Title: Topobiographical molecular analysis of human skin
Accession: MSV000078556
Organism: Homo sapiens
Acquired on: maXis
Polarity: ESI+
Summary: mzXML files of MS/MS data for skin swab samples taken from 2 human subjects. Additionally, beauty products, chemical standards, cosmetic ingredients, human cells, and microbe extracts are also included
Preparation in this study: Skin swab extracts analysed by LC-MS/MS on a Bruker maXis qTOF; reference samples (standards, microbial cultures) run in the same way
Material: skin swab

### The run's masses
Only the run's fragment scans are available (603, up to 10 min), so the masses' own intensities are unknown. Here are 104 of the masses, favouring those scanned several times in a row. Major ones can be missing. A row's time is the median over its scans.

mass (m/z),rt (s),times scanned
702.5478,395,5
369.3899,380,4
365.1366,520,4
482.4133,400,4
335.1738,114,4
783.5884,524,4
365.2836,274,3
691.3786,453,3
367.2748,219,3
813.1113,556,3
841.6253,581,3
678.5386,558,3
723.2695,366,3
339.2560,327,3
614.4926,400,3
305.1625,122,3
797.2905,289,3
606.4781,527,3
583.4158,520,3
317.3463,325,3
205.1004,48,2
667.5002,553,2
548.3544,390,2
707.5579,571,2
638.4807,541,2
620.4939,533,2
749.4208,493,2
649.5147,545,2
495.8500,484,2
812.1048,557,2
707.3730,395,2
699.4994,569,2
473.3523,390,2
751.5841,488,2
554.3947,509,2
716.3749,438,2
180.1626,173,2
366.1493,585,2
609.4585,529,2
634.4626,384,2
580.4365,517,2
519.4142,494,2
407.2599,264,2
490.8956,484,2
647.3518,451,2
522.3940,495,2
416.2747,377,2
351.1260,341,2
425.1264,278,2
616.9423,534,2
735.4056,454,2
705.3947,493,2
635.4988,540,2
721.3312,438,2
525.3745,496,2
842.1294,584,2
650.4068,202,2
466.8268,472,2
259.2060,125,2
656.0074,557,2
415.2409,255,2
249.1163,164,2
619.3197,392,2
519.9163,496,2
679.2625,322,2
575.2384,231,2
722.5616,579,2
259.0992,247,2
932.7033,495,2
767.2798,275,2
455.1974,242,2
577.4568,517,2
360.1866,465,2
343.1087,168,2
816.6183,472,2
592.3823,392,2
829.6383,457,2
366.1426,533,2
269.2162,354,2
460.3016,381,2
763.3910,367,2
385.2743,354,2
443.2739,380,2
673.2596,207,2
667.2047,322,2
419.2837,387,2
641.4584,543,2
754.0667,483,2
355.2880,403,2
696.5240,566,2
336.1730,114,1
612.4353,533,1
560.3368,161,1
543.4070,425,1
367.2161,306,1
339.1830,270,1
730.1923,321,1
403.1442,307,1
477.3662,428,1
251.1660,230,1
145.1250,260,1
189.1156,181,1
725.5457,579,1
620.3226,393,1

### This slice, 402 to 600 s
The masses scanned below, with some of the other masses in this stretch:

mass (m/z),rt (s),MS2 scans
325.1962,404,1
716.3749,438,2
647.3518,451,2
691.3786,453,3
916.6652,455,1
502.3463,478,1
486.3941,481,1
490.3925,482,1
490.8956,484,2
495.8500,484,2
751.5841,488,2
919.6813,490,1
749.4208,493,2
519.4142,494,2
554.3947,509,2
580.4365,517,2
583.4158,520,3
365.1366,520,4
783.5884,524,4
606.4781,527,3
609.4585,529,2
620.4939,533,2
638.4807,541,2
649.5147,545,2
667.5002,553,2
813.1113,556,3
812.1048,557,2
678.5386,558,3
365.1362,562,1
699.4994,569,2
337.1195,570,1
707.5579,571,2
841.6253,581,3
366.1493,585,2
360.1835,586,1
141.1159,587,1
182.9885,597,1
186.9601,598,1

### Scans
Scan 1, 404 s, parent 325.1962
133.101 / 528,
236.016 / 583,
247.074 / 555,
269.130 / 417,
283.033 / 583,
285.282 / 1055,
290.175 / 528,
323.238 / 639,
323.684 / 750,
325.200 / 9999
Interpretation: The ion is C16H30NaO5+. This ion alone may not settle the call.

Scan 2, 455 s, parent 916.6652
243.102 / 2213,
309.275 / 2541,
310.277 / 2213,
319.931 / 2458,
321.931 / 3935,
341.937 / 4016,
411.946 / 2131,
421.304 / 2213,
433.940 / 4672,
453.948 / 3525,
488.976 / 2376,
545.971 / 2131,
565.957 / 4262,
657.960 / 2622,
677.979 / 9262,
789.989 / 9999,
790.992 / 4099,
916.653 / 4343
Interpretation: Best ion formula, uncertain: C50H95NO11P+. This ion alone may not settle the call. Some main peaks are unassigned, so the spectrum may be mixed.

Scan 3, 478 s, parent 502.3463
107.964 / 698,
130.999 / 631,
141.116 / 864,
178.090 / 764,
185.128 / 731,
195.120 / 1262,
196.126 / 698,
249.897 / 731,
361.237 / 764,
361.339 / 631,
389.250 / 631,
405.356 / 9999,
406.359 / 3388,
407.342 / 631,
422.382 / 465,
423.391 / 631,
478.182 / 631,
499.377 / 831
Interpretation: Best ion formula, uncertain: C23H52NO8S+. Estimated probability 0.67.
Chance of each structure for C23H48O8S [M+NH4]+: CCCCCCCCCCCCCCCOCCOCCOCCOCCOS(=O)(=O)O: 0.53; not listed: 0.47
Annotated peaks: m/z 178.090 C7H16NO2S+; m/z 405.356 C23H49O5+ (loss of H3NO3S)

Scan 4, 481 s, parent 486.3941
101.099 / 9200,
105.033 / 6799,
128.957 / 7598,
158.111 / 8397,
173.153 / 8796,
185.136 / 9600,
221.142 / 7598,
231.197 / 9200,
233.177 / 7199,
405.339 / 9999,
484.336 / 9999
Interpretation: Best ion formula, uncertain: C31H52NO3+. This ion alone may not settle the call. Estimated probability 0.60.
Annotated peaks: m/z 105.033 C7H5O+; m/z 173.153 C10H21O2+

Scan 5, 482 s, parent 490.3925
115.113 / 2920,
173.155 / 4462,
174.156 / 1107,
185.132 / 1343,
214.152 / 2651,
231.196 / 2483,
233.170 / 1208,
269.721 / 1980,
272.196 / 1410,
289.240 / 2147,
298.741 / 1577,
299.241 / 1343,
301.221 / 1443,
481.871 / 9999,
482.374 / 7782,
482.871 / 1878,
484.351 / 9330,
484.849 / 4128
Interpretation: Best ion formula, uncertain: C30H52NO4+. This scan alone may not settle the call. Some main peaks are unassigned, so the spectrum may be mixed.

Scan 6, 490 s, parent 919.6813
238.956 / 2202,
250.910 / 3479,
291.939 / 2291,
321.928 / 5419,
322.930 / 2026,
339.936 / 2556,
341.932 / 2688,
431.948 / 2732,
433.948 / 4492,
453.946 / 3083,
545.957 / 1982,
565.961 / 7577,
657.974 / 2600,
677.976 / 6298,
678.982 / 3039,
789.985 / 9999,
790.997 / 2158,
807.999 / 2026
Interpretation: Best ion formula, uncertain: C46H96NO16+. What was isolated is the M+1 isotope of that ion.

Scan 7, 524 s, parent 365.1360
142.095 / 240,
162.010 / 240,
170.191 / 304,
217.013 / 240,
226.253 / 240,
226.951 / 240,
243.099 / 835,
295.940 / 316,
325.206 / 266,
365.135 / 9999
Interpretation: Best ion formula, uncertain: C20H22NaO5+. This scan alone may not settle the call.

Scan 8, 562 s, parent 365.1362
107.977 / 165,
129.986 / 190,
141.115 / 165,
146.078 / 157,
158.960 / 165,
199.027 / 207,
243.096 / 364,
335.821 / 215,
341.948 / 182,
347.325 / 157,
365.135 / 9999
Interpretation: Best ion formula, uncertain: C20H22NaO5+. This scan alone may not settle the call.

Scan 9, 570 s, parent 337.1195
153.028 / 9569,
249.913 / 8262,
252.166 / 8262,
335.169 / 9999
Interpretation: Best ion formula, uncertain: C16H23ClNaO4+. This ion alone may not settle the call.

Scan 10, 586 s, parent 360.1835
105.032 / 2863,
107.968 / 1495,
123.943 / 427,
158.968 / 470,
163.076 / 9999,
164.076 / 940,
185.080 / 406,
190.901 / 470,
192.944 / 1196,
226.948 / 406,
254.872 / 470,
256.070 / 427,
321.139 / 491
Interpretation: Likely Di(propylene glycol) dibenzoate, CC(COCC(C)OC(=O)c1ccccc1)OC(=O)c1ccccc1 or a close isomer (C20H22O5, [M+NH4]+). Estimated probability 0.79. Class: Benzene and substituted derivatives.
Chance of each structure for C20H22O5 [M+NH4]+: Di(propylene glycol) dibenzoate, CC(COCC(C)OC(=O)c1ccccc1)OC(=O)c1ccccc1: 0.33; 2-(2-benzoyloxypropoxy)propyl benzoate, CC(COC(=O)c1ccccc1)OCC(C)OC(=O)c1ccccc1: 0.14; 2-(1-benzoyloxypropan-2-yloxy)propyl benzoate, CC(COC(=O)c1ccccc1)OC(C)COC(=O)c1ccccc1: 0.06; 3-(3-benzoyloxypropoxy)propyl benzoate, O=C(OCCCOCCCOC(=O)c1ccccc1)c1ccccc1: 0.04; not listed: 0.43
Annotated peaks: m/z 105.032 C7H5O+; m/z 163.076 C10H11O2+; m/z 185.080 C9H13O4+

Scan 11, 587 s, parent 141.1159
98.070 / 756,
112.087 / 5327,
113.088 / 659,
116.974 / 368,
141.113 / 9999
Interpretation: Tentatively Methenamine, C1N2CN3CN1CN(C2)C3 (C6H12N4, [M+H]+). Estimated probability 0.61.
Chance of each structure for C6H12N4 [M+H]+: Methenamine, C1N2CN3CN1CN(C2)C3: 0.61; 1,3,5-triazatricyclo[3.3.1.03,7]nonan-7-amine, NC12CN3CN(CN1C3)C2: 0.07; 1,3,5,7-tetrazatricyclo[5.1.1.13,5]decane, C1N2CN1CN1CN(C1)C2: 0.04; not listed: 0.28
Annotated peaks: m/z 98.070 C4H8N3+ (loss of C2H5N); m/z 112.087 C5H10N3+ (loss of CH3N); m/z 141.113 C6H13N4+ precursor

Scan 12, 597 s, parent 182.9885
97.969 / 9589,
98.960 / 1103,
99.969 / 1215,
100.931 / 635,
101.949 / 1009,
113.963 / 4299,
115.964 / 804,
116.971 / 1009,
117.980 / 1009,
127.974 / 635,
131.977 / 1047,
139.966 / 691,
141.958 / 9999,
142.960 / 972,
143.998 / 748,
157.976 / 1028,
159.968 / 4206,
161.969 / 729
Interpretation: Likely inorganic or metal-containing ion. Estimated probability 0.80.

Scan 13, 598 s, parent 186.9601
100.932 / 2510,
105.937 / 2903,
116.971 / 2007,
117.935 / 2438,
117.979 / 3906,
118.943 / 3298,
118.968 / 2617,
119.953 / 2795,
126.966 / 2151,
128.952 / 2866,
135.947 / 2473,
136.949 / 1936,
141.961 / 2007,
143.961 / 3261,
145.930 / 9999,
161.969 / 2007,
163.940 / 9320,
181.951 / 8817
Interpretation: Likely inorganic or metal-containing ion. Estimated probability 0.80.

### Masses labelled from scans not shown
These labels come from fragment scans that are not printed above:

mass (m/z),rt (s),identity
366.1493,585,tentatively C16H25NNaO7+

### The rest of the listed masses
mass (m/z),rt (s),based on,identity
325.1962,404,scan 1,probably C16H30NaO5+
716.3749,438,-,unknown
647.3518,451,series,"probably an ethoxylated polymer, in a series with steps of C2H4O"
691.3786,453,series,"probably an ethoxylated polymer, in a series with steps of C2H4O"
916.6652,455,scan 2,tentatively C50H95NO11P+ (the spectrum may be mixed)
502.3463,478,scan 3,tentatively C23H52NO8S+
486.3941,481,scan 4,tentatively C31H52NO3+
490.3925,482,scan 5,tentatively C30H52NO4+ (the spectrum may be mixed)
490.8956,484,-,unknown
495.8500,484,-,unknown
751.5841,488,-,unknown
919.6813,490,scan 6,perhaps an isotope peak of C46H96NO16+
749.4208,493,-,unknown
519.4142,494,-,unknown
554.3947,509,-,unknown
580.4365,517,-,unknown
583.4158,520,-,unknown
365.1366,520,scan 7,tentatively C20H22NaO5+
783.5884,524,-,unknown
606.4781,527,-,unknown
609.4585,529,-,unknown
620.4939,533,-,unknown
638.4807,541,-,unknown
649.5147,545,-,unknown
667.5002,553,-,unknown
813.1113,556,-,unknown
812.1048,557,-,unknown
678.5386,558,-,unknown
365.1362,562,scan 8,tentatively C20H22NaO5+
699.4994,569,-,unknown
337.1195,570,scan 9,tentatively C16H23ClNaO4+
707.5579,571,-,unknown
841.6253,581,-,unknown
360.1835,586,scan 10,"likely Di(propylene glycol) dibenzoate or an isomer, C20H22O5 [M+NH4]+, usually a lab contaminant"
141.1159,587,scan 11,"tentatively Methenamine, C6H12N4 [M+H]+, usually a lab contaminant"
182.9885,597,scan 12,probably an inorganic or metal-containing ion
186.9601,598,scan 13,probably an inorganic or metal-containing ion